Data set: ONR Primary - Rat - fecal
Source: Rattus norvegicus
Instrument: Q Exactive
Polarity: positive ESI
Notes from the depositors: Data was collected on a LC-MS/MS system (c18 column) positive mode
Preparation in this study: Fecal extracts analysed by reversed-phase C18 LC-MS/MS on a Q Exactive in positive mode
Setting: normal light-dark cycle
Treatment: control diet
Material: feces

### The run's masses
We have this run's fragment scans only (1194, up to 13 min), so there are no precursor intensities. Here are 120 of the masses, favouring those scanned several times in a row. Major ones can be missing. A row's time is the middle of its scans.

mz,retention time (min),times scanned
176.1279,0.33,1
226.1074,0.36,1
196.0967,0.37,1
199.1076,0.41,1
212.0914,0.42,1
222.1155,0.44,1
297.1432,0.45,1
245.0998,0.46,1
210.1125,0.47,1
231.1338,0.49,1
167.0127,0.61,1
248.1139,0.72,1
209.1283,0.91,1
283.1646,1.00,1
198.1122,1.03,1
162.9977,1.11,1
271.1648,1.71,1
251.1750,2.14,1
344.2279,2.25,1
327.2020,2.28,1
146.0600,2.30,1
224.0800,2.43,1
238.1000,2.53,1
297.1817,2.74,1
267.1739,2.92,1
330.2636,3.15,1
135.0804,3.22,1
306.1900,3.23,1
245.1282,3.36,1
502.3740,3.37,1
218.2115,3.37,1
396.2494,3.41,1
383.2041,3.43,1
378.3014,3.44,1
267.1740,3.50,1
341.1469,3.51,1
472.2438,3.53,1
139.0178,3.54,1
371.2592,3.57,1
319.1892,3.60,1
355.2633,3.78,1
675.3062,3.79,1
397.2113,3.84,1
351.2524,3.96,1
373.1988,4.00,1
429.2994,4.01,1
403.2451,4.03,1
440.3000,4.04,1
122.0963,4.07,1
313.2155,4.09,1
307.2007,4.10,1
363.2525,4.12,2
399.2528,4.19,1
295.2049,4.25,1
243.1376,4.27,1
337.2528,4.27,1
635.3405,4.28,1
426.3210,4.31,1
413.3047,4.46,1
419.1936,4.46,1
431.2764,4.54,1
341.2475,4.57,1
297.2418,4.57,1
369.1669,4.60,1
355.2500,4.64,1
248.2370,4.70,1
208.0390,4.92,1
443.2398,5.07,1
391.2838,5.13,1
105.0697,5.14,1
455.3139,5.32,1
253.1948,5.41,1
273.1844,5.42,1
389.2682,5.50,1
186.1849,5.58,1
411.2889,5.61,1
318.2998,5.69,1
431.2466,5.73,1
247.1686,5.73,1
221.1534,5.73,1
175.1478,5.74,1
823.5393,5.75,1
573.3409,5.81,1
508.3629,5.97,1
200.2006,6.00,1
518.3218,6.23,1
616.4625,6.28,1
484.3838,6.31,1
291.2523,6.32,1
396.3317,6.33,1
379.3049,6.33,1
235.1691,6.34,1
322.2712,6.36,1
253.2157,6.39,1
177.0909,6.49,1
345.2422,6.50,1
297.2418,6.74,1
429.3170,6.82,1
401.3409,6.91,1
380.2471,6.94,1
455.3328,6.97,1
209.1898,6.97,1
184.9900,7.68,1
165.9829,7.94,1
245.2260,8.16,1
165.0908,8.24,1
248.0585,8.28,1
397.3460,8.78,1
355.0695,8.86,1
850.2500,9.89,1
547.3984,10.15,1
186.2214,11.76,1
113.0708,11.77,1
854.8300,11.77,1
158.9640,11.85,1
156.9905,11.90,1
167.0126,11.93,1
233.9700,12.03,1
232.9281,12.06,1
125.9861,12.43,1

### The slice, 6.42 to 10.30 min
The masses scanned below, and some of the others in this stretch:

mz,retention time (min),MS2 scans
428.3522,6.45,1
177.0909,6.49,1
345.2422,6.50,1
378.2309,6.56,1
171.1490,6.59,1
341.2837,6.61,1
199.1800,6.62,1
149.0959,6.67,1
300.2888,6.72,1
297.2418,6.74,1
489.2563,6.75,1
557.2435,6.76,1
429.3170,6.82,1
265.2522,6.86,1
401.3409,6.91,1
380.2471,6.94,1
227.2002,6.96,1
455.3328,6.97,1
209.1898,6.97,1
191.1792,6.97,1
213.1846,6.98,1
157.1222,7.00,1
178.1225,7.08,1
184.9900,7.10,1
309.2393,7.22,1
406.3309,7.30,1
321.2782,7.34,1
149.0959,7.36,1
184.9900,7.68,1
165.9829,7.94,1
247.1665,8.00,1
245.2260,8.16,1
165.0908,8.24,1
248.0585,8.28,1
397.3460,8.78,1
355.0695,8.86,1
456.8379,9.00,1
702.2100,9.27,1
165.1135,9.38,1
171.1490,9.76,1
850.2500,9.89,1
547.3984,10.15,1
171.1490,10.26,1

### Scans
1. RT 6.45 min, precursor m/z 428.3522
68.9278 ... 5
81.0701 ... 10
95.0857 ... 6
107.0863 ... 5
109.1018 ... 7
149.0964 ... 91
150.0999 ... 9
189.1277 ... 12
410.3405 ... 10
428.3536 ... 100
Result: Composition C28H46NO2+; not identified further.
Annotated peaks:
- m/z 81.0701 C6H9+
- m/z 95.0857 C7H11+
- m/z 107.0863 C8H11+
- m/z 109.1018 C8H13+
- m/z 149.0964 C10H13O+
- m/z 189.1277 C13H17O+
- m/z 410.3405 C28H44NO+ (loss of H2O)
- m/z 428.3536 C28H46NO2+ precursor
Candidates for C28H42O2 [M+NH4]+, with the chance of each:
- beta-Tocotrienol, CC(C)=CCCC(C)=CCCC(C)=CCCC1(C)CCc2c(C)c(O)cc(C)c2O1 0.06
- CC(C)=CCCC(C)=CCCC(C)=CCC1(C)CCc2c(C)c(O)c(C)c(C)c2O1 0.04
- none of these 0.90

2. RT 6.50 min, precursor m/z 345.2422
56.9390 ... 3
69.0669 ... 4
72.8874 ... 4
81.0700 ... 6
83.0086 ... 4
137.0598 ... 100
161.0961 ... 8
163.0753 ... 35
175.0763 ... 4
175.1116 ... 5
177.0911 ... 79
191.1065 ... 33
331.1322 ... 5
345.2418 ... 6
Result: Composition C22H33O3+; not identified further.
Annotated peaks:
- m/z 81.0700 C6H9+
- m/z 137.0598 C8H9O2+
- m/z 161.0961 C11H13O+ (loss of C11H20O2)
- m/z 163.0753 C10H11O2+ (loss of C12H22O)
- m/z 175.0763 C11H11O2+ (loss of C11H22O)
- m/z 175.1116 C12H15O+ (loss of C10H18O2)
- m/z 177.0911 C11H13O2+ (loss of C11H20O)
- m/z 191.1065 C12H15O2+ (loss of C10H18O)
- m/z 345.2418 C22H33O3+ precursor

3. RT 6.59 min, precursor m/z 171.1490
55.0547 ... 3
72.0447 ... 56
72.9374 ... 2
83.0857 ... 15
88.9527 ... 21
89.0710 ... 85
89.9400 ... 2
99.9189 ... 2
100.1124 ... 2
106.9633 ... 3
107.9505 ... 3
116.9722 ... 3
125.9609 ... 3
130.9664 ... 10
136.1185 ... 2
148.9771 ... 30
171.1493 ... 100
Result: Composition C9H19N2O+; not identified further.
Annotated peaks:
- m/z 72.0447 C3H6NO+ (loss of C6H13N)
- m/z 83.0857 C6H11+ (loss of C3H8N2O)
- m/z 89.0710 C3H9N2O+ (loss of C6H10)
- m/z 171.1493 C9H19N2O+ precursor
Candidates for C9H18N2O [M+H]+, with the chance of each:
- 3-Cyclohexyl-1,1-dimethylurea, CN(C)C(=O)NC1CCCCC1 0.38
- none of these 0.62

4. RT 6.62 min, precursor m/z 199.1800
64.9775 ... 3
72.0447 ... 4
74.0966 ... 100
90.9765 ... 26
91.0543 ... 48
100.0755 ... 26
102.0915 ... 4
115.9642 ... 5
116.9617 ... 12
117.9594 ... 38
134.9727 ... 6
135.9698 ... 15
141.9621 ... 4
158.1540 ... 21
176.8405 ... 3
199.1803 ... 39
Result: Likely formula C11H22N2O ([M+H]+, ion C11H23N2O+). Likely class: Organic carbonic acids and derivatives.
Annotated peaks:
- m/z 74.0966 C4H12N+ (loss of C7H11NO)
- m/z 91.0543 C7H7+
- m/z 100.0755 C5H10NO+ (loss of C6H13N)
- m/z 158.1540 C9H20NO+ (loss of C2H3N)
- m/z 199.1803 C11H23N2O+ precursor
Candidates for C11H22N2O [M+H]+, with the chance of each:
- 3-cyclohexyl-1,1-diethylurea, CCN(CC)C(=O)NC1CCCCC1 0.38
- none of these 0.62

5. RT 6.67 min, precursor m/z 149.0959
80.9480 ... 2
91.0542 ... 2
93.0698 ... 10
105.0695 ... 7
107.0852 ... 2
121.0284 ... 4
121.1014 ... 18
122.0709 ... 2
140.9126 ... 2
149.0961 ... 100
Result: Composition C10H13O+; not identified further.
Annotated peaks:
- m/z 91.0542 C7H7+ (loss of C3H6O)
- m/z 93.0698 C7H9+ (loss of C3H4O)
- m/z 105.0695 C8H9+ (loss of C2H4O)
- m/z 107.0852 C8H11+ (loss of C2H2O)
- m/z 121.1014 C9H13+ (loss of CO)
- m/z 149.0961 C10H13O+ precursor
Candidates for C10H12O [M+H]+, with the chance of each:
- Mesitaldehyde, Cc1cc(C)c(C=O)c(C)c1 0.09
- Cuminaldehyde, CC(C)c1ccc(C=O)cc1 0.03
- 2,4,5-trimethylbenzaldehyde, Cc1cc(C)c(C=O)cc1C 0.03
- none of these 0.85

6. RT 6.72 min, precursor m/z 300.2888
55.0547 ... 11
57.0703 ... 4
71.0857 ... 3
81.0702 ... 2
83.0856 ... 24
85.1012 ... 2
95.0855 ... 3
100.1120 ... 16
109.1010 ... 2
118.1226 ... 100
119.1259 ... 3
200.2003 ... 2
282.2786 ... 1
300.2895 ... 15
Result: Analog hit: Lauric isopropanolamide | CCCCCCCCCCCC(=O)NCC(C)O | [M+H]+ | delta +42.0470 | +C3H6. That gives C18H37NO2 ([M+H]+). Most simply C3H6 more (longer chain), position undetermined. The scaffold is a hypothesis.
Annotated peaks:
- m/z 57.0703 C4H9+
- m/z 71.0857 C5H11+
- m/z 81.0702 C6H9+
- m/z 83.0856 C6H11+
- m/z 85.1012 C6H13+
- m/z 95.0855 C7H11+
- m/z 100.1120 C6H14N+
- m/z 109.1010 C8H13+
- m/z 118.1226 C6H16NO+ (loss of C12H22O)
- m/z 282.2786 C18H36NO+ (loss of H2O)
- m/z 300.2895 C18H38NO2+ precursor

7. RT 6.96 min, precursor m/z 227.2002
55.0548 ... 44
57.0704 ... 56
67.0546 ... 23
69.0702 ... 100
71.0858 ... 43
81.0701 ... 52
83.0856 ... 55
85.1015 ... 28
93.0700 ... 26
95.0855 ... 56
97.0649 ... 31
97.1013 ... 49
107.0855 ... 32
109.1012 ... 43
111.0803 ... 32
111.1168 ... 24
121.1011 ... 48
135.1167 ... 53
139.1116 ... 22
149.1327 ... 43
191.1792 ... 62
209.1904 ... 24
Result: Composition C14H27O2+; not identified further.
Annotated peaks:
- m/z 55.0548 C4H7+ (loss of C10H20O2)
- m/z 57.0704 C4H9+ (loss of C10H18O2)
- m/z 67.0546 C5H7+ (loss of C9H20O2)
- m/z 69.0702 C5H9+ (loss of C9H18O2)
- m/z 71.0858 C5H11+ (loss of C9H16O2)
- m/z 81.0701 C6H9+ (loss of C8H18O2)
- m/z 83.0856 C6H11+ (loss of C8H16O2)
- m/z 85.1015 C6H13+ (loss of C8H14O2)
- m/z 93.0700 C7H9+
- m/z 95.0855 C7H11+ (loss of C7H16O2)
- m/z 97.0649 C6H9O+ (loss of C8H18O)
- m/z 97.1013 C7H13+ (loss of C7H14O2)
- m/z 107.0855 C8H11+
- m/z 109.1012 C8H13+ (loss of C6H14O2)
- m/z 111.0803 C7H11O+ (loss of C7H16O)
- m/z 111.1168 C8H15+ (loss of C6H12O2)
- m/z 121.1011 C9H13+
- m/z 139.1116 C9H15O+ (loss of C5H12O)
- m/z 149.1327 C11H17+
- m/z 191.1792 C14H23+ (loss of 2 H2O)
- m/z 209.1904 C14H25O+ (loss of H2O)

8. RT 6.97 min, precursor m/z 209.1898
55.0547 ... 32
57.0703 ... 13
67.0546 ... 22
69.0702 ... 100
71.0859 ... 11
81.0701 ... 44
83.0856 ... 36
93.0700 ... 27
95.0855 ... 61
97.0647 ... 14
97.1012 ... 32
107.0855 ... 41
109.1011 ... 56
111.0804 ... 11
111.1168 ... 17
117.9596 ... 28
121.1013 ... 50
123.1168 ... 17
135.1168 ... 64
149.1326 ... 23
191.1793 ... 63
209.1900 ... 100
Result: Composition C14H25O+; not identified further. Likely class: Fatty Acyls.
Annotated peaks:
- m/z 55.0547 C4H7+ (loss of C10H18O)
- m/z 57.0703 C4H9+ (loss of C10H16O)
- m/z 67.0546 C5H7+ (loss of C9H18O)
- m/z 69.0702 C5H9+ (loss of C9H16O)
- m/z 71.0859 C5H11+ (loss of C9H14O)
- m/z 81.0701 C6H9+ (loss of C8H16O)
- m/z 83.0856 C6H11+ (loss of C8H14O)
- m/z 93.0700 C7H9+ (loss of C7H16O)
- m/z 95.0855 C7H11+ (loss of C7H14O)
- m/z 97.0647 C6H9O+ (loss of C8H16)
- m/z 97.1012 C7H13+ (loss of C7H12O)
- m/z 107.0855 C8H11+ (loss of C6H14O)
- m/z 109.1011 C8H13+ (loss of C6H12O)
- m/z 111.0804 C7H11O+ (loss of C7H14)
- m/z 111.1168 C8H15+ (loss of C6H10O)
- m/z 121.1013 C9H13+ (loss of C5H12O)
- m/z 123.1168 C9H15+ (loss of C5H10O)
- m/z 135.1168 C10H15+ (loss of C4H10O)
- m/z 149.1326 C11H17+ (loss of C3H8O)
- m/z 191.1793 C14H23+ (loss of H2O)
- m/z 209.1900 C14H25O+ precursor

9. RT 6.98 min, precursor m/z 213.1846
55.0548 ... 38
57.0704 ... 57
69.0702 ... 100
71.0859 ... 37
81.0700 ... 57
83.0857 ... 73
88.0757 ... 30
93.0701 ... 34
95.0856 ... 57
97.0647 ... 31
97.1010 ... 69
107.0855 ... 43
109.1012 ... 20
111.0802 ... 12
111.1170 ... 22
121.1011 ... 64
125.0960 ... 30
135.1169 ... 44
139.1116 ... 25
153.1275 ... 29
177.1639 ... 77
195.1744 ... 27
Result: Composition C13H25O2+; not identified further.
Annotated peaks:
- m/z 55.0548 C4H7+ (loss of C9H18O2)
- m/z 57.0704 C4H9+ (loss of C9H16O2)
- m/z 69.0702 C5H9+ (loss of C8H16O2)
- m/z 71.0859 C5H11+ (loss of C8H14O2)
- m/z 81.0700 C6H9+ (loss of C7H16O2)
- m/z 83.0857 C6H11+ (loss of C7H14O2)
- m/z 93.0701 C7H9+
- m/z 95.0856 C7H11+ (loss of C6H14O2)
- m/z 97.0647 C6H9O+ (loss of C7H16O)
- m/z 97.1010 C7H13+ (loss of C6H12O2)
- m/z 107.0855 C8H11+
- m/z 109.1012 C8H13+ (loss of C5H12O2)
- m/z 111.0802 C7H11O+ (loss of C6H14O)
- m/z 111.1170 C8H15+ (loss of C5H10O2)
- m/z 125.0960 C8H13O+ (loss of C5H12O)
- m/z 135.1169 C10H15+
- m/z 139.1116 C9H15O+ (loss of C4H10O)
- m/z 153.1275 C10H17O+ (loss of C3H8O)
- m/z 177.1639 C13H21+ (loss of 2 H2O)
- m/z 195.1744 C13H23O+ (loss of H2O)
Candidates, with the chance of each:
- 13-Hydroxytridecanoic acid, O=C(O)CCCCCCCCCCCCO as [M+H-H2O]+ 0.04
- delta-Tridecalactone, CCCCCCCCC1CCCC(=O)O1 as [M+H]+ 0.04
- 8-hydroxytridecanoic acid, CCCCCC(O)CCCCCCC(=O)O as [M+H-H2O]+ 0.03
- none of these 0.89

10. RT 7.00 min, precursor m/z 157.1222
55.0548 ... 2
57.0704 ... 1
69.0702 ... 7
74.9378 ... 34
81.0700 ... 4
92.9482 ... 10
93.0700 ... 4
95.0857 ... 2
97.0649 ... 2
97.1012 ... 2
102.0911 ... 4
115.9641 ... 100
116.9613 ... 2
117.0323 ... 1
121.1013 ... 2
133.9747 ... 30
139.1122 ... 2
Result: Best ion formula, uncertain: C9H17O2+. This ion alone may not settle the call. Some main peaks are unassigned, so the spectrum may be mixed.

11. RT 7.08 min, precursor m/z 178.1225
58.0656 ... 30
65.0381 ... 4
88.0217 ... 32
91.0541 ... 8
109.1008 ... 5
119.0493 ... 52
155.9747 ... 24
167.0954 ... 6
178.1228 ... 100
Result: Composition C11H16NO+; not identified further.
Annotated peaks:
- m/z 58.0656 C3H8N+ (loss of C8H8O)
- m/z 65.0381 C5H5+ (loss of C6H11NO)
- m/z 91.0541 C7H7+ (loss of C4H9NO)
- m/z 109.1008 C8H13+ (loss of C3H3NO)
- m/z 119.0493 C8H7O+ (loss of C3H9N)
- m/z 178.1228 C11H16NO+ precursor
Candidates for C11H16NO [M]+, with the chance of each:
- trimethyl(phenacyl)azanium, C[N+](C)(C)CC(=O)c1ccccc1 0.23
- (3-formylphenyl)methyl-trimethylazanium, C[N+](C)(C)Cc1cccc(C=O)c1 0.18
- (2-formylphenyl)methyl-trimethylazanium, C[N+](C)(C)Cc1ccccc1C=O 0.17
- (4-formylphenyl)methyl-trimethylazanium, C[N+](C)(C)Cc1ccc(C=O)cc1 0.04
- none of these 0.38

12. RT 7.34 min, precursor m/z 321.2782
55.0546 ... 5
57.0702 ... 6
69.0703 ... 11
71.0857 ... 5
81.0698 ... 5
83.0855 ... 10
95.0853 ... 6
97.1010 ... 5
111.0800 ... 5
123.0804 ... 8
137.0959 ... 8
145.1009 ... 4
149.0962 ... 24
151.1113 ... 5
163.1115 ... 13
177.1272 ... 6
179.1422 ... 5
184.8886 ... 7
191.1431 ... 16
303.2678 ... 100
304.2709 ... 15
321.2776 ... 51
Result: Likely formula C21H36O2 ([M+H]+, ion C21H37O2+).
Annotated peaks:
- m/z 55.0546 C4H7+
- m/z 57.0702 C4H9+
- m/z 69.0703 C5H9+
- m/z 71.0857 C5H11+
- m/z 81.0698 C6H9+
- m/z 83.0855 C6H11+
- m/z 95.0853 C7H11+
- m/z 97.1010 C7H13+
- m/z 111.0800 C7H11O+
- m/z 123.0804 C8H11O+ (loss of C13H26O)
- m/z 137.0959 C9H13O+ (loss of C12H24O)
- m/z 145.1009 C11H13+
- m/z 149.0962 C10H13O+ (loss of C11H24O)
- m/z 151.1113 C10H15O+ (loss of C11H22O)
- m/z 163.1115 C11H15O+ (loss of C10H22O)
- m/z 177.1272 C12H17O+ (loss of C9H20O)
- m/z 179.1422 C12H19O+ (loss of C9H18O)
- m/z 191.1431 C13H19O+ (loss of C8H18O)
- m/z 303.2678 C21H35O+ (loss of H2O)
- m/z 321.2776 C21H37O2+ precursor

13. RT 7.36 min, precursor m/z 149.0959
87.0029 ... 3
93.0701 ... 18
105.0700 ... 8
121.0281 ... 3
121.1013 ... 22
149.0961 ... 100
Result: Composition C10H13O+; not identified further.
Annotated peaks:
- m/z 93.0701 C7H9+ (loss of C3H4O)
- m/z 105.0700 C8H9+ (loss of C2H4O)
- m/z 121.1013 C9H13+ (loss of CO)
- m/z 149.0961 C10H13O+ precursor
Candidates for C10H12O [M+H]+, with the chance of each:
- Mesitaldehyde, Cc1cc(C)c(C=O)c(C)c1 0.17
- none of these 0.83

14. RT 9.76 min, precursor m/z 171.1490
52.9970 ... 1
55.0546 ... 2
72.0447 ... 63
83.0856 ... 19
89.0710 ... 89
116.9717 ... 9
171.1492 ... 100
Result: Likely formula C9H18N2O ([M+H]+, ion C9H19N2O+).
Annotated peaks:
- m/z 72.0447 C3H6NO+ (loss of C6H13N)
- m/z 83.0856 C6H11+ (loss of C3H8N2O)
- m/z 89.0710 C3H9N2O+ (loss of C6H10)
- m/z 171.1492 C9H19N2O+ precursor
Candidates for C9H18N2O [M+H]+, with the chance of each:
- 3-Cyclohexyl-1,1-dimethylurea, CN(C)C(=O)NC1CCCCC1 0.28
- none of these 0.72

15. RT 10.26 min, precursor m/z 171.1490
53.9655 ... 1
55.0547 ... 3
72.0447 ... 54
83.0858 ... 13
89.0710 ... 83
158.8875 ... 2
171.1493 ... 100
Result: Likely formula C9H18N2O ([M+H]+, ion C9H19N2O+).
Annotated peaks:
- m/z 72.0447 C3H6NO+ (loss of C6H13N)
- m/z 83.0858 C6H11+ (loss of C3H8N2O)
- m/z 89.0710 C3H9N2O+ (loss of C6H10)
- m/z 171.1493 C9H19N2O+ precursor
Candidates for C9H18N2O [M+H]+, with the chance of each:
- 3-Cyclohexyl-1,1-dimethylurea, CN(C)C(=O)NC1CCCCC1 0.28
- none of these 0.72

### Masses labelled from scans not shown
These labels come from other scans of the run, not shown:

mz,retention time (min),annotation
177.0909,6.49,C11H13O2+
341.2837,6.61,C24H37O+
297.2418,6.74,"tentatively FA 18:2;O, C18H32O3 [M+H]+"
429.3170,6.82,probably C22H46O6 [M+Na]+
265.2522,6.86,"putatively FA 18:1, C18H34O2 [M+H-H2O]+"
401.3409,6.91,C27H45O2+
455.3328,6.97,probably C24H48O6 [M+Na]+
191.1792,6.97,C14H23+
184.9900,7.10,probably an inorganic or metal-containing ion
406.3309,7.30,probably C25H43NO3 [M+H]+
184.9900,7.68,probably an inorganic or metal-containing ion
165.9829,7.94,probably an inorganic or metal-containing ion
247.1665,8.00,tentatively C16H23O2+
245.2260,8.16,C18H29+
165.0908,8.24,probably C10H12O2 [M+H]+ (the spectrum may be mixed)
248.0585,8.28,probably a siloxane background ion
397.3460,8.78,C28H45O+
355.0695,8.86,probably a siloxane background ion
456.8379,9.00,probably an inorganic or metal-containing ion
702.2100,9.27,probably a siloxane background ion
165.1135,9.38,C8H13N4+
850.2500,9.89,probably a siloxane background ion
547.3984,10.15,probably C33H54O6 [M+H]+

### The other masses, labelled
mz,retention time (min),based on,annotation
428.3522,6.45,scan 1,C28H46NO2+
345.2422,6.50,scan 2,C22H33O3+
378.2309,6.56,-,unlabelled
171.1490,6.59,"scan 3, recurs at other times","C9H19N2O+ (perhaps background, or a peak's tail)"
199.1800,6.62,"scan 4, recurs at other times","probably C11H22N2O [M+H]+ (perhaps background, or a peak's tail)"
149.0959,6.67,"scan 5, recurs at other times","C10H13O+ (perhaps background, or a peak's tail)"
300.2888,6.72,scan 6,probably C18H37NO2 [M+H]+
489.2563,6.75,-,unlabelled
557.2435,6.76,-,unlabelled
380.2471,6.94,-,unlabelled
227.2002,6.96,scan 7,C14H27O2+
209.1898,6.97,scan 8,C14H25O+
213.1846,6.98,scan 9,C13H25O2+
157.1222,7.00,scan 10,tentatively C9H17O2+ (the spectrum may be mixed)
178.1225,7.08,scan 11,C11H16NO+
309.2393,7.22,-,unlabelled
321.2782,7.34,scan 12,probably C21H36O2 [M+H]+
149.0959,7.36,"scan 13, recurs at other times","C10H13O+ (perhaps background, or a peak's tail)"
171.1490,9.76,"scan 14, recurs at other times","probably C9H18N2O [M+H]+ (perhaps background, or a peak's tail)"
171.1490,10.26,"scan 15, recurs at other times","probably C9H18N2O [M+H]+ (perhaps background, or a peak's tail)"